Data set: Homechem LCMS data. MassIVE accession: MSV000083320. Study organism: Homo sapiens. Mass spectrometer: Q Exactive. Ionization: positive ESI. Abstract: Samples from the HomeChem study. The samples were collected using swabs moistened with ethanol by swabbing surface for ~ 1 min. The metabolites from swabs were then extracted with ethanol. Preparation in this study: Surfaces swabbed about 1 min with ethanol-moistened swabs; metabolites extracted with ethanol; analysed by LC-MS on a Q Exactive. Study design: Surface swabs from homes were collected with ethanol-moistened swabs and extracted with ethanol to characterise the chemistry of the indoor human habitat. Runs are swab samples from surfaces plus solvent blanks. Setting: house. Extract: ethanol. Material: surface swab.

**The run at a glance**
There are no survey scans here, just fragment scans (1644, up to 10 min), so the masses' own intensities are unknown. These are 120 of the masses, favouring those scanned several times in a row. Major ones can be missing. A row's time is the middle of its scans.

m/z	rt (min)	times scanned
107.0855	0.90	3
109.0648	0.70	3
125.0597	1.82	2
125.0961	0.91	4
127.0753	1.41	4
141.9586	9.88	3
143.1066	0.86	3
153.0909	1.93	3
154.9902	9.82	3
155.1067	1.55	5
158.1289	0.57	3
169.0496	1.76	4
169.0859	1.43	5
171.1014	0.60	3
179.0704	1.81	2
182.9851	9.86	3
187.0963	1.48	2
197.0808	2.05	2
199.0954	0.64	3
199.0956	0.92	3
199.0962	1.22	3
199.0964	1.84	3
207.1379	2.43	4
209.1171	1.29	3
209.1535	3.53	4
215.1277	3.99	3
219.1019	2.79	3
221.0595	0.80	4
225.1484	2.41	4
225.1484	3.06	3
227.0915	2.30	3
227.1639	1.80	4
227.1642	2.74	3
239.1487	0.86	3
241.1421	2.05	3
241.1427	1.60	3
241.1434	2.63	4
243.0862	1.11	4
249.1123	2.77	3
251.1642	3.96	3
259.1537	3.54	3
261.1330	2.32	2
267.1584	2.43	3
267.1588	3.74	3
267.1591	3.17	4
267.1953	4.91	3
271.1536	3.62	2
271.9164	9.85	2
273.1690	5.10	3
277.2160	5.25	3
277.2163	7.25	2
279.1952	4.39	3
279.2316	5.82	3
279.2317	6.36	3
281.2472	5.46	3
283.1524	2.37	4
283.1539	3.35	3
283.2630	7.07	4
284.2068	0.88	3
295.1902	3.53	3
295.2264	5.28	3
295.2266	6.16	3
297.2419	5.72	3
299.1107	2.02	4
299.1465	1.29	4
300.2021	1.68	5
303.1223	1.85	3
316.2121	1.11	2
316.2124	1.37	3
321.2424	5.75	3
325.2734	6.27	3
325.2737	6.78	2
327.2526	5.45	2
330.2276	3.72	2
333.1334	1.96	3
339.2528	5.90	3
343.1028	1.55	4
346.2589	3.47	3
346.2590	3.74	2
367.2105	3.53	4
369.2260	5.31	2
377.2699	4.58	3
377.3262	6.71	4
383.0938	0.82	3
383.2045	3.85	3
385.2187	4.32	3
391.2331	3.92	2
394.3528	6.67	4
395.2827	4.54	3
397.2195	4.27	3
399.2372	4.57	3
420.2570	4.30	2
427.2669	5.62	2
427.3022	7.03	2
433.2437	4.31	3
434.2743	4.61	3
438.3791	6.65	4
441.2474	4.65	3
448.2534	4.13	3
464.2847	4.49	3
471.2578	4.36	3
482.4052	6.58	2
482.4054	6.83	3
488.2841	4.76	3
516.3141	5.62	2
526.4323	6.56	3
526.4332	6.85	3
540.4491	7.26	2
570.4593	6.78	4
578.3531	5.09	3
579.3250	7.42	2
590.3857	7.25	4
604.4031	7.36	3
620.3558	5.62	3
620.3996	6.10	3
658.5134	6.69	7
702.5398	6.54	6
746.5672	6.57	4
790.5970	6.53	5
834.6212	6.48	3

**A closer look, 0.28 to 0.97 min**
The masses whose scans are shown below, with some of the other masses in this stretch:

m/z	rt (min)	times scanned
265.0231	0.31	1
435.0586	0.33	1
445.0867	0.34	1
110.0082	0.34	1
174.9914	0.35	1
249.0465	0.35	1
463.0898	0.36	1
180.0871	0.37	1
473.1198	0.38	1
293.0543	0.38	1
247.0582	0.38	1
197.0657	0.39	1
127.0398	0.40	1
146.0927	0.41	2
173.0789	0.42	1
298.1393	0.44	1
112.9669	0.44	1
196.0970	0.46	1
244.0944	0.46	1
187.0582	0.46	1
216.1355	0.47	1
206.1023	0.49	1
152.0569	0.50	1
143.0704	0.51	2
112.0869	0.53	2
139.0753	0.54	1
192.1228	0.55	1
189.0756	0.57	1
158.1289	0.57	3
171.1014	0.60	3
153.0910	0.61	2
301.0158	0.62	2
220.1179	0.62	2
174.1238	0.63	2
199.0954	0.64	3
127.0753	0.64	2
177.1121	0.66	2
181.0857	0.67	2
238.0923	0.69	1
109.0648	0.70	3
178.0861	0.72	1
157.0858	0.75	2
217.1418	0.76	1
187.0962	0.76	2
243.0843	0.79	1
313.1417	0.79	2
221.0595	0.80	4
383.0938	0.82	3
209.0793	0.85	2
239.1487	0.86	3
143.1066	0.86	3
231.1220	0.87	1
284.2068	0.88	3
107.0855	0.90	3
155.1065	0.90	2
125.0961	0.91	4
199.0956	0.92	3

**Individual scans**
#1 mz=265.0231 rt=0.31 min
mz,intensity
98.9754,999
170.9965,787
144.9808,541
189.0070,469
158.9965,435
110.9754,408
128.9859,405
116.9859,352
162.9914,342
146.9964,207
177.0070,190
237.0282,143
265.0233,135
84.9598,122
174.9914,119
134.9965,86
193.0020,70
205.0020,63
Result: Probably not a sample metabolite as such: calcium adduct ion, CaC7H13O8+.

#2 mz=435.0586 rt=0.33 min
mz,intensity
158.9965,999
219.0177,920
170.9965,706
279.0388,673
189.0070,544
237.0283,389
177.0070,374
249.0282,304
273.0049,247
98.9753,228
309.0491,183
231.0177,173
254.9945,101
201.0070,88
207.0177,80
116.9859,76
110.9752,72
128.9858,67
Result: Likely metal adduct ion.

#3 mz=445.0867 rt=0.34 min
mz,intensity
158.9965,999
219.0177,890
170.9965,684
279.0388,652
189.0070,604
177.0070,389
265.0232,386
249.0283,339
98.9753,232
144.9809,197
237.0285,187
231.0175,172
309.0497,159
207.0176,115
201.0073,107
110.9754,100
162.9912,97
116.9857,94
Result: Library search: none. Candidate ion formulas, none certain: C11H27O14P2+, score 0.19. Precursor loses C6H12O6 to 265.0232.

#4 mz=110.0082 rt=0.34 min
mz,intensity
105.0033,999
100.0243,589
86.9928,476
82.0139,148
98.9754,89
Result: Probably not a sample metabolite as such: magnesium adduct ion, MgC3H4NO2+.

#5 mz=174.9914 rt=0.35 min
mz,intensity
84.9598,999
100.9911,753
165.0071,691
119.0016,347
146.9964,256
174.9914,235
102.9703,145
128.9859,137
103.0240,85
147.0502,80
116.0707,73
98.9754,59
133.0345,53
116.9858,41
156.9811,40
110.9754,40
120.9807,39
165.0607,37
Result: Likely metal adduct ion.

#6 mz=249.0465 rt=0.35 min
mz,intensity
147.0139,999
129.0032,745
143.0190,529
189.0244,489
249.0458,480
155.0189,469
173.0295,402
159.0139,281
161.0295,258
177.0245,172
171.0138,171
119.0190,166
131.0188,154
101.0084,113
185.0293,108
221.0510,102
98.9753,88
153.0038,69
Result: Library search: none. Formula: undetermined. Precursor loses CO to 221.0510, C2H4O2 to 189.0244, CH2O2 + H2O to 185.0293.

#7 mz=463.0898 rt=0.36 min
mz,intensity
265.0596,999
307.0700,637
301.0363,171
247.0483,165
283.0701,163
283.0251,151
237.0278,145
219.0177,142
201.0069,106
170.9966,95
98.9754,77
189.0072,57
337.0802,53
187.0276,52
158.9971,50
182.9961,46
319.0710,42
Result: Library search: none. Formula: undetermined. Precursor loses C6H10O5 to 301.0363, C6H12O6 to 283.0251.

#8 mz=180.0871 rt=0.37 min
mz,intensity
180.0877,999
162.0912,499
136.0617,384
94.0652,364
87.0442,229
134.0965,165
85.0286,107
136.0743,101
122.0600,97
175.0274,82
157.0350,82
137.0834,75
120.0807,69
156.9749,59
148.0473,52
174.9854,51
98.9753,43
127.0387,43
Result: Composition C6H14NO5+; not identified further. This scan alone may not settle the call.

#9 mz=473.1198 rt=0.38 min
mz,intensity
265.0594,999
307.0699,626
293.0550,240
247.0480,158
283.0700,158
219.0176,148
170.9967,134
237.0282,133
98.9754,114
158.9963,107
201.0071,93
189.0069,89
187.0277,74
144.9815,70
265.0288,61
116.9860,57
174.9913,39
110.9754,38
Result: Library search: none. Candidate ion formulas, none certain: C14H27N4O10P2+, score 0.52. If right, neutral C14H26N4O10P2, [M+H]+. Under C14H27N4O10P2+: fragments: 247.0480 C8H12N2O5P+, 237.0282 C4H15O7P2+, 219.0176 C4H13O6P2+, 201.0071 C4H11O5P2+, 189.0069 C3H11O5P2+, 187.0277 C4H13O4P2+, 170.9967 C3H9O4P2+, 144.9815 CH7O4P2+, 116.9860 H7O3P2+. Precursor loses C6H12O6 to 293.0550.

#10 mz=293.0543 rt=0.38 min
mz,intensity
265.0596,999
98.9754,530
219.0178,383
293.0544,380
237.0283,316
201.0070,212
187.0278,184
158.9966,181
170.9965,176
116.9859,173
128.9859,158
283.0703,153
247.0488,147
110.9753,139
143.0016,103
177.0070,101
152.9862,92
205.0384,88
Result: Probably not a sample metabolite as such: calcium adduct ion, CaC9H17O8+.

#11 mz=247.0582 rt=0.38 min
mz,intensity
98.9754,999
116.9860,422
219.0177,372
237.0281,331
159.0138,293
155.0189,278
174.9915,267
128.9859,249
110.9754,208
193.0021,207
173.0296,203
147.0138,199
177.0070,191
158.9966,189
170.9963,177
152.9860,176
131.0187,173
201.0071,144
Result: Probably not a sample metabolite as such: calcium adduct ion, CaC5H16N2O5Na+.

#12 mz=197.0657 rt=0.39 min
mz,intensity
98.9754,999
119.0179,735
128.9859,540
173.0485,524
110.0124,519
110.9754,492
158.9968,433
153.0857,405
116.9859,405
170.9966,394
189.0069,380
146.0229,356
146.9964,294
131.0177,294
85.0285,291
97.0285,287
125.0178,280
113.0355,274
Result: Best ion formula, uncertain: C6H13O7+. Much of the strong signal is not assigned to this ion.

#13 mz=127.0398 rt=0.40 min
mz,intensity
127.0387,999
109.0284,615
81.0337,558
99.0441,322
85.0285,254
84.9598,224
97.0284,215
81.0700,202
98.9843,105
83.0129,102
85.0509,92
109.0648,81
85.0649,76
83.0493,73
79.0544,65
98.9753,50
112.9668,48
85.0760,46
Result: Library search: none. Formula: undetermined. Precursor loses H2O to 109.0284, CO to 99.0441, C2H2O to 85.0285, CH2O2 to 81.0337. Low-mass fragments fit 109.0284 C6H5O2+, 99.0441 C5H7O2+, 97.0284 C5H5O2+, 85.0285 C4H5O2+, 83.0493 C5H7O+, 83.0129 C4H3O2+, 81.0337 C5H5O+, 79.0544 C6H7+.

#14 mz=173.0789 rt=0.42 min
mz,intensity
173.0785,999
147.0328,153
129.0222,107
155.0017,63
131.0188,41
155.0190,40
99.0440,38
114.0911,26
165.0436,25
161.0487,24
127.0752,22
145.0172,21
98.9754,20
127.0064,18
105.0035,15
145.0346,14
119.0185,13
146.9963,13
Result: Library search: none. Formula: undetermined. Low-mass fragments fit 127.0752 C7H11O2+, 99.0440 C5H7O2+.

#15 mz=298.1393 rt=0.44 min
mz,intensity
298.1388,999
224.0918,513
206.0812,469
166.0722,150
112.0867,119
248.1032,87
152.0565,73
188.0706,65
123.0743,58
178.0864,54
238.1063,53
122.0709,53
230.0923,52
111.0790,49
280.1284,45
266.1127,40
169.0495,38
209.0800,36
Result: Best ion formula, uncertain: C13H20N3O5+.
Fragment ions:
112.0867: C5H10N3+
122.0709: C6H8N3+
169.0495: C8H9O4+
178.0864: C10H12NO2+
188.0706: C11H10NO2+
206.0812: C11H12NO3+
209.0800: C11H13O4+
224.0918: C11H14NO4+
230.0923: C12H12N3O2+
238.1063: C12H16NO4+
248.1032: C12H14N3O3+
266.1127: C12H16N3O4+
280.1284: C13H18N3O4+
298.1388: C13H20N3O5+ (precursor)

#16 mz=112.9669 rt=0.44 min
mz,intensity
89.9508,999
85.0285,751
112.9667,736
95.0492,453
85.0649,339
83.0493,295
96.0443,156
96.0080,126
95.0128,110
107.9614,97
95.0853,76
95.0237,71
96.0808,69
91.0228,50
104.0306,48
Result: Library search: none. Formula: undetermined.

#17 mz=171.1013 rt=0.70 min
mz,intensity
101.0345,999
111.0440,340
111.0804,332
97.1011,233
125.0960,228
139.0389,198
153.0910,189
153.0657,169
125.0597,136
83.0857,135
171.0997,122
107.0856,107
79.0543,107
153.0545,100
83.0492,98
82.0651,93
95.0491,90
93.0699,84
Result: C9H15O3+; most likely C9H14O3 as [M+H]+. No structure assigned.
Ranked candidates for C9H14O3 [M+H]+:
4-hydroxybut-2-enyl 2-methylbut-2-enoate, CC=C(C)C(=O)OCC=CCO: 0.16
4-hydroxybut-2-enyl 3-methylbut-2-enoate, CC(C)=CC(=O)OCC=CCO: 0.06
none of these: 0.78
Fragment ions:
79.0543: C6H7+
83.0492: C5H7O+
83.0857: C6H11+
93.0699: C7H9+
95.0491: C6H7O+
97.1011: C7H13+
107.0856: C8H11+
111.0440: C6H7O2+
111.0804: C7H11O+
125.0597: C7H9O2+
153.0910: C9H13O2+
171.0997: C9H15O3+ (precursor)

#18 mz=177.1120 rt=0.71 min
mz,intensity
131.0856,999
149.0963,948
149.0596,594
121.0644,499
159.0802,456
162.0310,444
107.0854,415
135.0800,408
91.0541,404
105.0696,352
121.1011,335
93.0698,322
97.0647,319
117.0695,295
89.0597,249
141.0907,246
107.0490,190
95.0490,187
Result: C8H17O4+; most likely C8H16O4 as [M+H]+. No structure assigned.

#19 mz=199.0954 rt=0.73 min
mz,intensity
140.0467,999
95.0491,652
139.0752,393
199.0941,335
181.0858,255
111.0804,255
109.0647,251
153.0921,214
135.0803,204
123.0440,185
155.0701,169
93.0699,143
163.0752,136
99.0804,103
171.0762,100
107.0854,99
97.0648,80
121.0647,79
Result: C10H15O4+; most likely C10H14O4 as [M+H]+. No structure assigned. This scan alone may not settle the call.
Fragment ions:
93.0699: C7H9+
95.0491: C6H7O+
97.0648: C6H9O+
99.0804: C6H11O+
107.0854: C8H11+
109.0647: C7H9O+
111.0804: C7H11O+
121.0647: C8H9O+
123.0440: C7H7O2+
139.0752: C8H11O2+
140.0467: C7H8O3+•
155.0701: C8H11O3+
163.0752: C10H11O2+
181.0858: C10H13O3+
199.0941: C10H15O4+ (precursor)

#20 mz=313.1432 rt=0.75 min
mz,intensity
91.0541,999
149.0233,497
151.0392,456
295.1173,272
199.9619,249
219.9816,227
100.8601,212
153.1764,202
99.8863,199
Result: Tentatively Benzyl butyl phthalate, CCCCOC(=O)c1ccccc1C(=O)OCc1ccccc1 or a related isomer (C19H20O4, [M+H]+). Class: Benzene and substituted derivatives.
Fragment ions:
91.0541: C7H7+
149.0233: C8H5O3+
151.0392: C8H7O3+

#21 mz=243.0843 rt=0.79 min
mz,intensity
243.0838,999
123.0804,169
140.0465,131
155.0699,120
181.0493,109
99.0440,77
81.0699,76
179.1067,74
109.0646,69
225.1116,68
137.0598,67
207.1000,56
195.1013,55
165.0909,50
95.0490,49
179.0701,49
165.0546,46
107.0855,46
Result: Best ion formula, uncertain: C9H16NaO6+. Another ion of the same compound would help confirm this.
Fragment ions:
81.0699: C6H9+
95.0490: C6H7O+
99.0440: C5H7O2+
107.0855: C8H11+
109.0646: C7H9O+
137.0598: C8H9O2+
140.0465: C7H8O3+•
155.0699: C8H11O3+
165.0546: C9H9O3+
243.0838: C9H16NaO6+ (precursor)

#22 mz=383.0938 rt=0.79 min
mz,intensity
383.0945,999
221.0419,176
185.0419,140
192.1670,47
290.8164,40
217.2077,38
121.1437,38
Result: Composition C15H20NaO10+; not identified further. This scan alone may not settle the call.
Ranked candidates for C15H20O10 [M+Na]+:
Benzoic acid + 1O, 2MeO, O-Hex, COc1cc(C(=O)OC2OC(CO)C(O)C(O)C2O)cc(OC)c1O: 0.12
Glucosyringic acid, COc1cc(C(=O)O)cc(OC)c1OC1OC(CO)C(O)C(O)C1O: 0.08
COc1cc(C(=O)OC2OC(CO)C(O)C(O)C2O)cc(O)c1OC: 0.08
none of these: 0.72
Fragment ions:
185.0419: C6H10NaO5+
221.0419: C9H10NaO5+
383.0945: C15H20NaO10+ (precursor)

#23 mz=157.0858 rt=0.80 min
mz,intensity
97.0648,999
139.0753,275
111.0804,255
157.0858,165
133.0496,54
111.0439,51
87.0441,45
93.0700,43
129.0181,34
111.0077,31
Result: Composition C8H13O3+; not identified further. This scan alone may not settle the call.
Fragment ions:
87.0441: C4H7O2+
93.0700: C7H9+
97.0648: C6H9O+
111.0439: C6H7O2+
111.0804: C7H11O+
139.0753: C8H11O2+
157.0858: C8H13O3+ (precursor)

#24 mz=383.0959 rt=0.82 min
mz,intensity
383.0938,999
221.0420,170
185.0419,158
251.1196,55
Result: C15H20NaO10+; most likely C15H20O10 as [M+Na]+. No structure assigned.
Ranked candidates for C15H20O10 [M+Na]+:
Glucosyringic acid, COc1cc(C(=O)O)cc(OC)c1OC1OC(CO)C(O)C(O)C1O: 0.09
Benzoic acid + 1O, 2MeO, O-Hex, COc1cc(C(=O)OC2OC(CO)C(O)C(O)C2O)cc(OC)c1O: 0.08
COc1cc(C(=O)OC2OC(CO)C(O)C(O)C2O)cc(O)c1OC: 0.04
none of these: 0.79
Fragment ions:
185.0419: C6H10NaO5+
221.0420: C9H10NaO5+
383.0938: C15H20NaO10+ (precursor)

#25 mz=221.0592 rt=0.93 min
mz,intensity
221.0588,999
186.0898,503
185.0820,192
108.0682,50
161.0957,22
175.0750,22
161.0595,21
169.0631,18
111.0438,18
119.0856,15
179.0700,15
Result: C10H10ClN4+; most likely C10H9ClN4 as [M+H]+. No structure assigned. This scan alone may not settle the call.
Fragment ions:
185.0820: C10H9N4+
186.0898: C10H10N4+•
221.0588: C10H10ClN4+ (precursor)

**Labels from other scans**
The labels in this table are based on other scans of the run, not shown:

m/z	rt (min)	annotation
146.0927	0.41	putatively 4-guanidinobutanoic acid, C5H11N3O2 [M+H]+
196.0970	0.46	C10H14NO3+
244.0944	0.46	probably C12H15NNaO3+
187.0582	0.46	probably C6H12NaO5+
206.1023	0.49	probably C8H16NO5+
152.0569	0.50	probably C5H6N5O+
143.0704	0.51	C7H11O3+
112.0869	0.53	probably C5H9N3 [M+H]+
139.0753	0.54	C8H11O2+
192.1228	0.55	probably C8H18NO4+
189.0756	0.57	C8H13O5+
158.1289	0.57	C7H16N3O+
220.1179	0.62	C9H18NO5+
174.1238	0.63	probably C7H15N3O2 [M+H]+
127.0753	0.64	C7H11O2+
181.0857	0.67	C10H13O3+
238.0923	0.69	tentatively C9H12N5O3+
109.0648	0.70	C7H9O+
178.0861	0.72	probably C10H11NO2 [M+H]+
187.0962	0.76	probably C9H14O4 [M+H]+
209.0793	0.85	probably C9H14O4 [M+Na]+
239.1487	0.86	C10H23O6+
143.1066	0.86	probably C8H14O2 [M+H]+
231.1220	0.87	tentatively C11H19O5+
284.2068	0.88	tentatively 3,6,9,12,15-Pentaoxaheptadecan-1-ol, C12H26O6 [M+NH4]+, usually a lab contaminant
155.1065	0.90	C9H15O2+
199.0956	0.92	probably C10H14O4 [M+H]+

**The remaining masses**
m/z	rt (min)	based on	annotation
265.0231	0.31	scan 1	probably a calcium adduct ion
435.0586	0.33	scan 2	probably a metal adduct ion
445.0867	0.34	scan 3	unknown
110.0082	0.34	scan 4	probably a magnesium adduct ion
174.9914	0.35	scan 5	probably a metal adduct ion
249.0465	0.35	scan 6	unknown
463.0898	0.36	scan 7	unknown
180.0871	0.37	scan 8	probably C6H14NO5+
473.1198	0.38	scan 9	unknown
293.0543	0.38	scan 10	probably a calcium adduct ion
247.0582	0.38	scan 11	probably a calcium adduct ion
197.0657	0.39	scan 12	tentatively C6H13O7+ (the spectrum may be mixed)
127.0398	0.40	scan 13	unknown
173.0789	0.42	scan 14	unknown
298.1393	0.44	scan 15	tentatively C13H20N3O5+
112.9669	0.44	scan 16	unknown
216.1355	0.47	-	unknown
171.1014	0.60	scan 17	probably C9H14O3 [M+H]+
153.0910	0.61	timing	probably [M+H-H2O]+ of the molecule that gives 171.1014 (C9H14O3)
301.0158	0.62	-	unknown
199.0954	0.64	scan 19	probably C10H14O4 [M+H]+
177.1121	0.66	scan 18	probably C8H16O4 [M+H]+
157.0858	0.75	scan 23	probably C8H13O3+
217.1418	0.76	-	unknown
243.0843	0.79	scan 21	tentatively C9H16NaO6+
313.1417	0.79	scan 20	tentatively Benzyl butyl phthalate or an isomer, C19H20O4 [M+H]+, usually a lab contaminant
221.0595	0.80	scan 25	probably C10H9ClN4 [M+H]+
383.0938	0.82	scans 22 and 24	probably C15H20O10 [M+Na]+
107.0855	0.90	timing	probably [M+H-2H2O]+ of the molecule that gives 143.1066 (C8H14O2)
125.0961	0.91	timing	probably [M+H-H2O]+ of the molecule that gives 143.1066 (C8H14O2)

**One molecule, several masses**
- At 0.60 min, 2 masses probably come from one molecule, C9H14O3: 171.1014 [M+H]+ and 153.0910 [M+H-H2O]+.
- At 0.86 min, 3 masses probably come from one molecule, C8H14O2: 143.1066 [M+H]+, 125.0961 [M+H-H2O]+ and 107.0855 [M+H-2H2O]+.